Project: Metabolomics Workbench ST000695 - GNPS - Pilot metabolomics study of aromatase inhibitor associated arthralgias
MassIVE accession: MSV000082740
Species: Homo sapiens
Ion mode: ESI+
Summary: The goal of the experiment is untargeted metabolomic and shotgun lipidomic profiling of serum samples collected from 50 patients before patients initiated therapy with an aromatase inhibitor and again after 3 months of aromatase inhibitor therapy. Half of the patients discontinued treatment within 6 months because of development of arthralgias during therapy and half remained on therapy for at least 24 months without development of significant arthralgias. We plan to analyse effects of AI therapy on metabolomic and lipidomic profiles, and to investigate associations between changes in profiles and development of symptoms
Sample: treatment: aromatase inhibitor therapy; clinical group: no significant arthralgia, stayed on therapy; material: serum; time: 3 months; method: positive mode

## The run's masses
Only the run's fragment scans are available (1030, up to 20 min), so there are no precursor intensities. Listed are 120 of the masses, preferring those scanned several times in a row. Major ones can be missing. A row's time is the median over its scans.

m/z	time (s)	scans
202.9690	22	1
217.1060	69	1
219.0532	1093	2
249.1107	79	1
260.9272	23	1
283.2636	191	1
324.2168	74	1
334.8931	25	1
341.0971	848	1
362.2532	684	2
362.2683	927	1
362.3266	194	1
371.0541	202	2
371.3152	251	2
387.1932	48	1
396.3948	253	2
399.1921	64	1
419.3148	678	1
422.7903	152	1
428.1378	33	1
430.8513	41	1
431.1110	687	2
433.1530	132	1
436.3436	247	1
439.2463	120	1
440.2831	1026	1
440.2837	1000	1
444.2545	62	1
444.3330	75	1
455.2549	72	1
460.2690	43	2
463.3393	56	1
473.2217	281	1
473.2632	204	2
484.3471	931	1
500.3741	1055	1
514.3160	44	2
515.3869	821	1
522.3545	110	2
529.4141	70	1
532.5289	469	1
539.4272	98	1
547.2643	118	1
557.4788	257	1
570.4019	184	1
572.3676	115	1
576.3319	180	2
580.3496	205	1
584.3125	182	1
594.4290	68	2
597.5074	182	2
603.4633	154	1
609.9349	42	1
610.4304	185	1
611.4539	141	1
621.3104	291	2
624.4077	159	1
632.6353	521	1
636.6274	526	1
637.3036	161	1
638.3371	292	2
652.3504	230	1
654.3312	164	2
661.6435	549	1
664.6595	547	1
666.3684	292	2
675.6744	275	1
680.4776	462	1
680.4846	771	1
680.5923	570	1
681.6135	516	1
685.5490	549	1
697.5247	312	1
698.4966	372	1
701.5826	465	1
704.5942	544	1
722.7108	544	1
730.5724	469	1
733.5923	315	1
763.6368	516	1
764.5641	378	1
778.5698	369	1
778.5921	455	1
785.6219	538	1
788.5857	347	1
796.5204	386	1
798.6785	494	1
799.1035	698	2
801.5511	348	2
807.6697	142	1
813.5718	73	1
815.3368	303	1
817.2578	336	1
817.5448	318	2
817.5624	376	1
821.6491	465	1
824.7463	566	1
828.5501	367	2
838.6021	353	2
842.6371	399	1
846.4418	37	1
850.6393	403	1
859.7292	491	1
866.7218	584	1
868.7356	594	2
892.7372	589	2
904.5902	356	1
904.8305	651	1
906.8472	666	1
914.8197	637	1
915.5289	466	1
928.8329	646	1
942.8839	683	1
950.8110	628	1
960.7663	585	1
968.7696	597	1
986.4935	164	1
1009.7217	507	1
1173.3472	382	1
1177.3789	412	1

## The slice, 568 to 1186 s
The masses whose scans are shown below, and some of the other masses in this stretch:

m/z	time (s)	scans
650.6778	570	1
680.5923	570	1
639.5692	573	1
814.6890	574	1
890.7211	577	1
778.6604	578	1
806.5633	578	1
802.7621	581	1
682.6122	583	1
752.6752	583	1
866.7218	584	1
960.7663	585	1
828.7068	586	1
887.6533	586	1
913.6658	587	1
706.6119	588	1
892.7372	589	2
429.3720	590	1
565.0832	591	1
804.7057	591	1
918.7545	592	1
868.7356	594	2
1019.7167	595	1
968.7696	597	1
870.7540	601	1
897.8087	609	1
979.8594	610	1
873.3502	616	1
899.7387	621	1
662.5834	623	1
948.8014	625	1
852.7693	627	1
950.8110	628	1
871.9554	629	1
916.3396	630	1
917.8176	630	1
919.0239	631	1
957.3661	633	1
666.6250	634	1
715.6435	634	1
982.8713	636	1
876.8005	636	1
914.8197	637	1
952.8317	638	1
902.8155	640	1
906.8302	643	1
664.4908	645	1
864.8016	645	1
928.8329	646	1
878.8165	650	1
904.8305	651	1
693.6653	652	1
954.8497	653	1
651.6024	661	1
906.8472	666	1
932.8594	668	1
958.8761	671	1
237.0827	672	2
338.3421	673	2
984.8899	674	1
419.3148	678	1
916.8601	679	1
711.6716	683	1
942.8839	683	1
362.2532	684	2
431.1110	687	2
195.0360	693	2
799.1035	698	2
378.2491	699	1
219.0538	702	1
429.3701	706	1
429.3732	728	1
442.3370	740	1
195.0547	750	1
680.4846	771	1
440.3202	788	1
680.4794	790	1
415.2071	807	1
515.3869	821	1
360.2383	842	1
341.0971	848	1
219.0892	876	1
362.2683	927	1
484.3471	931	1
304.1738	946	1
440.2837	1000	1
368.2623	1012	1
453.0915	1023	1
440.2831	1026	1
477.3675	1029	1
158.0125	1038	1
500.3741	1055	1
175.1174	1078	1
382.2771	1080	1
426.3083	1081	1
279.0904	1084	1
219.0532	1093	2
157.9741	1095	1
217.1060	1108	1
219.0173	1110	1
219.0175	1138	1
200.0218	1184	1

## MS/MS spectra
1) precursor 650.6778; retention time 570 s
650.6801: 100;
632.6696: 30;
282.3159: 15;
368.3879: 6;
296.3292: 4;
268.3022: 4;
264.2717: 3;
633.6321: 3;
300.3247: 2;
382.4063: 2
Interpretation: C43H88NO2+; most likely C43H87NO2 as [M+H]+. No structure assigned. (p = 0.93). Class: Sphingolipids.
Structure candidates for C43H87NO2 [M+H]+, most likely first:
- CCCCCCCCCCCCCCCCCCCCCCCC(=O)NC(CC)C(O)CCCCCCCCCCCCCCC (in silico): 0.08
- CCCCCCCCCCCCCCCCCCCCCCCC(=O)NC(C)C(O)CCCCCCCCCCCCCCCC (in silico): 0.07
- none of these: 0.85
Peak formulas, by exact mass:
- m/z 268.3022 C18H38N+
- m/z 282.3159 C19H40N+
- m/z 300.3247 C19H42NO+
- m/z 368.3879 C24H50NO+
- m/z 382.4063 C25H52NO+
- m/z 632.6696 C43H86NO+ (loss of H2O)
- m/z 650.6801 C43H88NO2+ precursor

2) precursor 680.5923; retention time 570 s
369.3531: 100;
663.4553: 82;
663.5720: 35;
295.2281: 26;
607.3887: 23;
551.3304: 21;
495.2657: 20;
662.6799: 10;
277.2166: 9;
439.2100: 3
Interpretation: C45H78NO3+; most likely C45H74O3 as [M+NH4]+. No structure assigned. (p = 0.99). Class: Steroids and steroid derivatives.
Peak formulas, by exact mass:
- m/z 277.2166 C18H29O2+
- m/z 295.2281 C18H31O3+
- m/z 369.3531 C27H45+
- m/z 663.5720 C45H75O3+ (loss of NH3)

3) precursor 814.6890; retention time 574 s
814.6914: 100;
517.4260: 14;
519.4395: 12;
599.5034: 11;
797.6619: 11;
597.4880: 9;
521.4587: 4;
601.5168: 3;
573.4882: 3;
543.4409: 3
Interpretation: Lipid: TG 48:5 (C51H88O6, [M+NH4]+).
Peak formulas, by exact mass:
- m/z 517.4260 C33H57O4+
- m/z 519.4395 C33H59O4+
- m/z 521.4587 C33H61O4+
- m/z 543.4409 C35H59O4+
- m/z 573.4882 C37H65O4+
- m/z 597.4880 C39H65O4+
- m/z 599.5034 C39H67O4+
- m/z 601.5168 C39H69O4+
- m/z 797.6619 C51H89O6+ (loss of NH3)
- m/z 814.6914 C51H92NO6+ precursor

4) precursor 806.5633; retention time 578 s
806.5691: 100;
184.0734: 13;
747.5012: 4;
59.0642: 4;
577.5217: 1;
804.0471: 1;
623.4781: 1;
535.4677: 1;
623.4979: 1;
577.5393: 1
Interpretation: Ion formula probably C46H81NO8P+. A better scan would help confirm this. (p = 0.57).
Peak formulas, by exact mass:
- m/z 184.0734 C5H15NO4P+
- m/z 577.5217 C37H69O4+
- m/z 577.5393 C41H69O+
- m/z 623.4781 C37H68O5P+ (loss of C9H13NO3)
- m/z 747.5012 C43H72O8P+ (loss of C3H9N)
- m/z 806.5691 C46H81NO8P+ precursor

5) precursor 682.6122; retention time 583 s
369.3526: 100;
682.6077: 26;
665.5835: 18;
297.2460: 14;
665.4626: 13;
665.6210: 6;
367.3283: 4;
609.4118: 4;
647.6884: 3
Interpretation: Ion formula probably C45H80NO3+. Another ion of the same compound would help confirm this. (p = 0.75).
Peak formulas, by exact mass:
- m/z 297.2460 C21H31N+•
- m/z 369.3526 C27H45+
- m/z 665.5835 C45H77O3+ (loss of NH3)
- m/z 682.6077 C45H80NO3+ precursor

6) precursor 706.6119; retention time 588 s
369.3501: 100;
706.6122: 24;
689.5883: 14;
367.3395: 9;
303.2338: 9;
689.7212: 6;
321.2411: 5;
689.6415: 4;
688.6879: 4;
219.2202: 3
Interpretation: Lipid CE 20:4;O (C47H76O3, [M+NH4]+); chains and positions are not fixed. (p = 0.90).
Peak formulas, by exact mass:
- m/z 303.2338 C20H31O2+
- m/z 321.2411 C20H33O3+
- m/z 367.3395 C27H43+
- m/z 369.3501 C27H45+
- m/z 689.5883 C47H77O3+ (loss of NH3)
- m/z 706.6122 C47H80NO3+ precursor

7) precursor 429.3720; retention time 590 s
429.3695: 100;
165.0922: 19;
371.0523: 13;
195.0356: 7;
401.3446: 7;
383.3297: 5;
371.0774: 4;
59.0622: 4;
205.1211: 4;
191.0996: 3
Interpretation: Precursor loses C2H4 to 401.3446, C2H6O to 383.3297.

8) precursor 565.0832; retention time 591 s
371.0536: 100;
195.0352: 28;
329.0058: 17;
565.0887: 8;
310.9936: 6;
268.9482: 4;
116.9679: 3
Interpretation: Ranked ion formulas (unconfirmed): C27H22N2O8PS+, score 0.08.

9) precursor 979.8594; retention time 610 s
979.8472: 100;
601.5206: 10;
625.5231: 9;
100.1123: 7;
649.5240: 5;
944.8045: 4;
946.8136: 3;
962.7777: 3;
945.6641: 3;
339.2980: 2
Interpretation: Low-mass fragments fit 100.1123 C6H14N+.

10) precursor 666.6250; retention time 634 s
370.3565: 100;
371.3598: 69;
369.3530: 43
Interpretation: Ion formula probably C46H81O2+. What was isolated is the M+1 isotope of that ion.

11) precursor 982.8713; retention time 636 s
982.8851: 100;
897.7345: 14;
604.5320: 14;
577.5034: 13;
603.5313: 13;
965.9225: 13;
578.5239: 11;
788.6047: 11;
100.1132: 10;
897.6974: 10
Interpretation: Low-mass fragments fit 100.1132 C6H14N+.

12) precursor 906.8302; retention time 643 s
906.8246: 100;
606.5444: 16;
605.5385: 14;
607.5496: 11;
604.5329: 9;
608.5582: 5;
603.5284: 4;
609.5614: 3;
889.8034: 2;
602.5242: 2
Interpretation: Precursor loses NH3 to 889.8034. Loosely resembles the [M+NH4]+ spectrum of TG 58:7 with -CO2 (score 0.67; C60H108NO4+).

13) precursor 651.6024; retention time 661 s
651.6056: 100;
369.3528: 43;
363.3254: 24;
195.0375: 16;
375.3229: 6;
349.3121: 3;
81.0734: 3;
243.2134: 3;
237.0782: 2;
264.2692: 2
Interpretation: A weak lead: CE 18:1, C45H78O2, [M+H]+. (p = 0.50).
Peak formulas, by exact mass:
- m/z 349.3121 C23H41O2+
- m/z 363.3254 C24H43O2+
- m/z 369.3528 C27H45+
- m/z 651.6056 C45H79O2+ precursor

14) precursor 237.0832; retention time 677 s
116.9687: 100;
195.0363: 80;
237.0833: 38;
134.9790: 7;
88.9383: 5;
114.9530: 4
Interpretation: Likely inorganic or metal-containing ion. (p = 0.93)

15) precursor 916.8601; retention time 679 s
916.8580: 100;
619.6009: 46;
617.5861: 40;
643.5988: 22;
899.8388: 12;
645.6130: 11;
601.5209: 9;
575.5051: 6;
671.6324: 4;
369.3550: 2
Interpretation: Precursor loses NH3 to 899.8388. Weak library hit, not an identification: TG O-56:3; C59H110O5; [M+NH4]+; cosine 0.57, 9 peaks.

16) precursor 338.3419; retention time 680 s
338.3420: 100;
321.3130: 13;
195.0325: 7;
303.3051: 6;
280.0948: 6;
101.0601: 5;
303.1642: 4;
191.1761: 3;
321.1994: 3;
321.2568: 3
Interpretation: Ion formula C22H44NO+; adduct and structure open.

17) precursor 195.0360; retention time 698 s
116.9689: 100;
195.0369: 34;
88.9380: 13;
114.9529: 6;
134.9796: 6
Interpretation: Likely inorganic or metal-containing ion. (p = 0.80)

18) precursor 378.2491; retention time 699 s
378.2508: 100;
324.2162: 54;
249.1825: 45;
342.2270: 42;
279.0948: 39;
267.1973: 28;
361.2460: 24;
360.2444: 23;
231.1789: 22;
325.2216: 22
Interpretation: Ion formula probably C18H36NO7+. A better scan would help confirm this.

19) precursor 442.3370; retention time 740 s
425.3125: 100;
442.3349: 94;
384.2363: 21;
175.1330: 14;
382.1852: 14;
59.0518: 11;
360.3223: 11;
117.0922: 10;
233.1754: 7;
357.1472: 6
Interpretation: Likely PPG (7), CC(O)COC(C)COC(C)COC(C)COC(C)COC(C)COC(C)CO or a close isomer (C21H44O8, [M+NH4]+). (p = 0.78). Class: Organooxygen compounds.
Structure candidates for C21H44O8 [M+NH4]+, most likely first:
- PPG (7), CC(O)COC(C)COC(C)COC(C)COC(C)COC(C)COC(C)CO: 0.35
- none of these: 0.65
Peak formulas, by exact mass:
- m/z 117.0922 C6H13O2+
- m/z 175.1330 C9H19O3+
- m/z 233.1754 C12H25O4+
- m/z 425.3125 C21H45O8+ (loss of NH3)
- m/z 442.3349 C21H48NO8+ precursor

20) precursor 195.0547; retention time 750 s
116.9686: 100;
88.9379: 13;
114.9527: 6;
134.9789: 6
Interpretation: Likely inorganic or metal-containing ion. (p = 0.80)

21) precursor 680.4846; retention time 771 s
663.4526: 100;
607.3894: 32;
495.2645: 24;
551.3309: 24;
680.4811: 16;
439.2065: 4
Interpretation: Likely Tris(2,4-di-tert-butylphenyl)phosphate, CC(C)(C)c1ccc(OP(=O)(Oc2ccc(C(C)(C)C)cc2C(C)(C)C)Oc2ccc(C(C)(C)C)cc2C(C)(C)C)c(C(C)(C)C)c1 or a close isomer (C42H63O4P, [M+NH4]+). (p = 0.75). Class: Organic phosphoric acids and derivatives.
Structure candidates for C42H63O4P [M+NH4]+, most likely first:
- Tris(2,4-di-tert-butylphenyl)phosphate, CC(C)(C)c1ccc(OP(=O)(Oc2ccc(C(C)(C)C)cc2C(C)(C)C)Oc2ccc(C(C)(C)C)cc2C(C)(C)C)c(C(C)(C)C)c1: 0.36
- none of these: 0.64
Peak formulas, by exact mass:
- m/z 495.2645 C30H40O4P+ (loss of C12H27N)
- m/z 551.3309 C34H48O4P+ (loss of C8H19N)
- m/z 607.3894 C38H56O4P+ (loss of C4H11N)
- m/z 663.4526 C42H64O4P+ (loss of NH3)
- m/z 680.4811 C42H67NO4P+ precursor

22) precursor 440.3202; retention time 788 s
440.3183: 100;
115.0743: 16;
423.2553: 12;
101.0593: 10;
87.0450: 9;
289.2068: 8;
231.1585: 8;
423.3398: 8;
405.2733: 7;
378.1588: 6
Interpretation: Low-mass fragments fit 87.0450 C4H7O2+.

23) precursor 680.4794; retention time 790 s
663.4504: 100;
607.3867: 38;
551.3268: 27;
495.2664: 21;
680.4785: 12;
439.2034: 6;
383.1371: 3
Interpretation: Likely Tris(2,4-di-tert-butylphenyl)phosphate, CC(C)(C)c1ccc(OP(=O)(Oc2ccc(C(C)(C)C)cc2C(C)(C)C)Oc2ccc(C(C)(C)C)cc2C(C)(C)C)c(C(C)(C)C)c1 or a close isomer (C42H63O4P, [M+NH4]+). (p = 0.78).
Structure candidates for C42H63O4P [M+NH4]+, most likely first:
- Tris(2,4-di-tert-butylphenyl)phosphate, CC(C)(C)c1ccc(OP(=O)(Oc2ccc(C(C)(C)C)cc2C(C)(C)C)Oc2ccc(C(C)(C)C)cc2C(C)(C)C)c(C(C)(C)C)c1: 0.36
- tris(3,5-ditert-butylphenyl) phosphate, CC(C)(C)c1cc(OP(=O)(Oc2cc(C(C)(C)C)cc(C(C)(C)C)c2)Oc2cc(C(C)(C)C)cc(C(C)(C)C)c2)cc(C(C)(C)C)c1: 0.04
- none of these: 0.60
Peak formulas, by exact mass:
- m/z 439.2034 C26H32O4P+
- m/z 495.2664 C30H40O4P+ (loss of C12H27N)
- m/z 551.3268 C34H48O4P+ (loss of C8H19N)
- m/z 663.4504 C42H64O4P+ (loss of NH3)
- m/z 680.4785 C42H67NO4P+ precursor

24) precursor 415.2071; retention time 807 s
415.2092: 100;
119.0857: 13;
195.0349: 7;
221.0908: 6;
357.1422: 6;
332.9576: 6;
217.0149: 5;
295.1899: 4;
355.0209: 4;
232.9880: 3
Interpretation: Low-mass fragments fit 119.0857 C9H11+.

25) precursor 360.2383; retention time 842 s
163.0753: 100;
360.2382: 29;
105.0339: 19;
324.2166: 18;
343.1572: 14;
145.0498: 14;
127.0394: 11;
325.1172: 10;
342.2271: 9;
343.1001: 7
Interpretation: Ion formula probably C18H34NO6+. This spectrum alone may not be enough to confirm it. (p = 0.73).
Structure candidates for C18H33NO6 [M+H]+, most likely first:
- COC(=O)CCC(=O)OCCOCCN1C(C)(C)CC(O)CC1(C)C (in silico): 0.08
- COC(=O)CCC(=O)OC1CC(C)(C)N(OCC(C)(C)O)C(C)(C)C1: 0.04
- none of these: 0.88
Peak formulas, by exact mass:
- m/z 105.0339 C7H5O+
- m/z 127.0394 C6H7O3+
- m/z 145.0498 C6H9O4+
- m/z 163.0753 C10H11O2+
- m/z 324.2166 C18H30NO4+ (loss of 2 H2O)
- m/z 342.2271 C18H32NO5+ (loss of H2O)
- m/z 360.2382 C18H34NO6+ precursor

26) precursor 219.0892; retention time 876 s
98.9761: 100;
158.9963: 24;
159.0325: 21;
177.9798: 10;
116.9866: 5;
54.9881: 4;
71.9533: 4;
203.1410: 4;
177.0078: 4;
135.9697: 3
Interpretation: Likely metal adduct ion. (p = 0.71)

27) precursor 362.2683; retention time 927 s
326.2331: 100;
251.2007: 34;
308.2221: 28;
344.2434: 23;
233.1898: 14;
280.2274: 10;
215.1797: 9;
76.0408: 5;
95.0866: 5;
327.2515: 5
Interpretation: C22H36NO3+; most likely C22H35NO3 as [M+H]+. No structure assigned.

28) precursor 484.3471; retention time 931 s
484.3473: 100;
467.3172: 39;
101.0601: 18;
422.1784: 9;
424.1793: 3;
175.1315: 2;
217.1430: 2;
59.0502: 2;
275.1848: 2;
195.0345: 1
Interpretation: Low-mass fragments fit 59.0502 C3H7O+. Ranked ion formulas (unconfirmed): C27H50NO4S+, score 0.13.

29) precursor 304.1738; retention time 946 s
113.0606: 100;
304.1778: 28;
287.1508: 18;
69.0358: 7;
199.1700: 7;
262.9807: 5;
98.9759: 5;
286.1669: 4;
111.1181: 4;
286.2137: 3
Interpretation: Ion formula probably C14H26NO6+. This spectrum alone may not be enough to confirm it. (p = 0.72).
Peak formulas, by exact mass:
- m/z 113.0606 C6H9O2+ (loss of C8H17NO4)
- m/z 199.1700 C12H23O2+ (loss of C2H3NO4)
- m/z 286.1669 C14H24NO5+ (loss of H2O)
- m/z 287.1508 C14H23O6+ (loss of NH3)
- m/z 304.1778 C14H26NO6+ precursor

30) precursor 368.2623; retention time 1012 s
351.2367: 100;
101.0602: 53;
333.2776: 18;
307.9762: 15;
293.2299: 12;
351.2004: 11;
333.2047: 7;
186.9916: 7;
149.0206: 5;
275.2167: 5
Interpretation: Precursor loses NH3 to 351.2367, C2H5NO2 to 293.2299. Ranked ion formulas (unconfirmed): C17H38NO7+, score 0.64; C21H38NO2S+, score 0.11. If right, neutral C17H34O7, [M+NH4]+. If C17H38NO7+: fragments: 351.2367 C17H35O7+, 101.0602 C5H9O2+.

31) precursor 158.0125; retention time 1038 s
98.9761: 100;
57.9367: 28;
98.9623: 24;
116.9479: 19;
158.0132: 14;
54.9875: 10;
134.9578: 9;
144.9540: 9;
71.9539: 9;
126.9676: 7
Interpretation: Likely inorganic or metal-containing ion. (p = 0.80)

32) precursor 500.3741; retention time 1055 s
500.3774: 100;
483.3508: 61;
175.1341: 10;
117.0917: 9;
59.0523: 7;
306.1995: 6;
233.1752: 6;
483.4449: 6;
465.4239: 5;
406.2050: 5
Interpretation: Precursor loses NH3 to 483.3508. Ranked ion formulas (unconfirmed): C31H50NO4+, score 0.65. If right, neutral C31H46O4, [M+NH4]+. If C31H50NO4+: assigned ions: 483.3508 C31H47O4+, 233.1752 C12H25O4+, 175.1341 C9H19O3+, 117.0917 C6H13O2+.

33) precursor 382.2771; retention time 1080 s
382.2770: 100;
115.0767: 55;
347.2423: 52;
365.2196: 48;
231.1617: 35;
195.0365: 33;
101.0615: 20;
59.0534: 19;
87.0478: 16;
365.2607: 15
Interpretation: Precursor loses H2O + NH3 to 347.2423. Low-mass fragments fit 115.0767 C6H11O2+.

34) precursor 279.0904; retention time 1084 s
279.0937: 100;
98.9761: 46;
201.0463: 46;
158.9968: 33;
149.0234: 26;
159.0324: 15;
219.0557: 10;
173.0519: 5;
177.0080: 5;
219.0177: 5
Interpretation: Ion formula C18H16OP+; adduct and structure open.

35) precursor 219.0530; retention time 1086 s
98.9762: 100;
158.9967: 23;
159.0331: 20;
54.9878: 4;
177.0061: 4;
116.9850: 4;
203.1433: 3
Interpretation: Likely metal adduct ion. (p = 0.60)

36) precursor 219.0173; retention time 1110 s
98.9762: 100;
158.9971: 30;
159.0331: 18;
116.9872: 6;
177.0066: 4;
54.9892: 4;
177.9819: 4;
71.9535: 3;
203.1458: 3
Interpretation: Likely metal adduct ion. (p = 0.66)

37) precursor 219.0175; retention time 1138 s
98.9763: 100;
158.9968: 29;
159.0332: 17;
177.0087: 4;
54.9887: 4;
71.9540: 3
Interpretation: Likely metal adduct ion. (p = 0.66)

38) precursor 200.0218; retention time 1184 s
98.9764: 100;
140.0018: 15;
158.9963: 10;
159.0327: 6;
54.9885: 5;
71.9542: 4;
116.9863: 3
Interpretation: Reads as calcium adduct ion (CaC6H10NO4+). (p = 0.80)

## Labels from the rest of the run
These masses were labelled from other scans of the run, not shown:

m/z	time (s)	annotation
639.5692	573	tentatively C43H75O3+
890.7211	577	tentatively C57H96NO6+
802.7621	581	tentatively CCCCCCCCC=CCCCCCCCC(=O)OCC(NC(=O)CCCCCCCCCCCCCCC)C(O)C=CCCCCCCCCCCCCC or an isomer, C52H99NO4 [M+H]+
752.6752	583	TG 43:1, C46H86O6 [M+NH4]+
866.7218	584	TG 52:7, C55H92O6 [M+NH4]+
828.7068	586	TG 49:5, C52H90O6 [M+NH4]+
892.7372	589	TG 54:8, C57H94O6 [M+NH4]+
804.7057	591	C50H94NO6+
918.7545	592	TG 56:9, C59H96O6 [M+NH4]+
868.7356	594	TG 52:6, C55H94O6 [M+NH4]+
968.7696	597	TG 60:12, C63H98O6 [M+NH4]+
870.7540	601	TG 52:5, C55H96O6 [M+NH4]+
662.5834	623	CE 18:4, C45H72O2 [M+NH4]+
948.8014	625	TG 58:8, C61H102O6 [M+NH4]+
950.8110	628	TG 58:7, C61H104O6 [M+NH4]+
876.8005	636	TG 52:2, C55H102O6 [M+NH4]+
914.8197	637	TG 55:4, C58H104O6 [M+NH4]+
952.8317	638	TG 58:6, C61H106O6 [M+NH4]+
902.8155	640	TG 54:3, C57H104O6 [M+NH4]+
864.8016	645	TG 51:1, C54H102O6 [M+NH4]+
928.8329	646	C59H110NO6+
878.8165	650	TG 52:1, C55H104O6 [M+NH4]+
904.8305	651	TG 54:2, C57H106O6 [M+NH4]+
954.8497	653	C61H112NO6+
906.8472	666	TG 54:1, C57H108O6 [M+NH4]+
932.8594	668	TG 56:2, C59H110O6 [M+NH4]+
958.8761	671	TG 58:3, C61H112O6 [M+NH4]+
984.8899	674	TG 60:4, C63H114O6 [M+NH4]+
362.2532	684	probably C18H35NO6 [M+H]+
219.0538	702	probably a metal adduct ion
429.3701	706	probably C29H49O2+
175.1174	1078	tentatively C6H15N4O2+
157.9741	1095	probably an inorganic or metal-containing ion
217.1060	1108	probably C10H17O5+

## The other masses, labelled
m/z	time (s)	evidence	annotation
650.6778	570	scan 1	probably C43H87NO2 [M+H]+
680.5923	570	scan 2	probably C45H74O3 [M+NH4]+
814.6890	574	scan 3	TG 48:5, C51H88O6 [M+NH4]+
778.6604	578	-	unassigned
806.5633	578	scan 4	tentatively C46H81NO8P+
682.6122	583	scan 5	tentatively C45H80NO3+
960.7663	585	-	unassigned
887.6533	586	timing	probably [M+K]+ of the molecule that gives 866.7218 (TG 52:7)
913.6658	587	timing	probably [M+K]+ of the molecule that gives 892.7372 (TG 54:8)
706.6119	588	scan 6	CE 20:4;O, C47H76O3 [M+NH4]+
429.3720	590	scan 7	unassigned
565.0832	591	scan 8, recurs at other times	unassigned (perhaps background, or a peak's tail)
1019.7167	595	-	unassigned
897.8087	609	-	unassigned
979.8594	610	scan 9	unassigned
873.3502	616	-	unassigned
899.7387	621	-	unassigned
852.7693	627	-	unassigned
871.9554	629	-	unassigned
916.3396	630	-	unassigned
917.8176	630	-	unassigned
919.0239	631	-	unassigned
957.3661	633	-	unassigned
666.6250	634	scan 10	perhaps an isotope peak of C46H81O2+
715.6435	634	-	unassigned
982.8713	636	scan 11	unassigned
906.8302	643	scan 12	unassigned
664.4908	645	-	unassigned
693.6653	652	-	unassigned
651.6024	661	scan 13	tentatively CE 18:1, C45H78O2 [M+H]+
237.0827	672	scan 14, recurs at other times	probably an inorganic or metal-containing ion (perhaps background, or a peak's tail)
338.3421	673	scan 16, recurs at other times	probably C22H44NO+ (perhaps background, or a peak's tail)
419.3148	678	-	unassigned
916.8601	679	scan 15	unassigned
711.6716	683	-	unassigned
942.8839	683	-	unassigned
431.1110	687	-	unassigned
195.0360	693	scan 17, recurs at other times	probably an inorganic or metal-containing ion (perhaps background, or a peak's tail)
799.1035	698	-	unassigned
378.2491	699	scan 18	tentatively C18H36NO7+
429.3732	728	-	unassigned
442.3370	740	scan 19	likely PPG (7) or an isomer, C21H44O8 [M+NH4]+, usually a lab contaminant
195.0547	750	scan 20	probably an inorganic or metal-containing ion
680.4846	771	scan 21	likely Tris(2,4-di-tert-butylphenyl)phosphate or an isomer, C42H63O4P [M+NH4]+, usually a lab contaminant
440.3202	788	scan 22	unassigned
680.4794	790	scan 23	likely Tris(2,4-di-tert-butylphenyl)phosphate or an isomer, C42H63O4P [M+NH4]+, usually a lab contaminant
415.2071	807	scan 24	unassigned
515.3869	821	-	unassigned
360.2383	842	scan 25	tentatively C18H34NO6+
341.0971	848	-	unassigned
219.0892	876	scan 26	probably a metal adduct ion
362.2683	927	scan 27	probably C22H35NO3 [M+H]+
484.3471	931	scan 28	unassigned
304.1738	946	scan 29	tentatively C14H26NO6+
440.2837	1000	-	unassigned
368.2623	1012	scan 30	unassigned
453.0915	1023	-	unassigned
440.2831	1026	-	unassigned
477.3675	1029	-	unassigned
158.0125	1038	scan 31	probably an inorganic or metal-containing ion
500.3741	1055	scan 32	unassigned
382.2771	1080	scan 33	unassigned
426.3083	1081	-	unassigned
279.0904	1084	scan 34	probably C18H16OP+
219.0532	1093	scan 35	probably a metal adduct ion
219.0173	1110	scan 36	probably a metal adduct ion
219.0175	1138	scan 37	probably a metal adduct ion
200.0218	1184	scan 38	probably a calcium adduct ion

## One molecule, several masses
- At 584 s, 2 masses probably come from one molecule, TG 52:7 (C55H92O6): 866.7218 [M+NH4]+ and 887.6533 [M+K]+.
- At 589 s, 2 masses probably come from one molecule, TG 54:8 (C57H94O6): 892.7372 [M+NH4]+ and 913.6658 [M+K]+.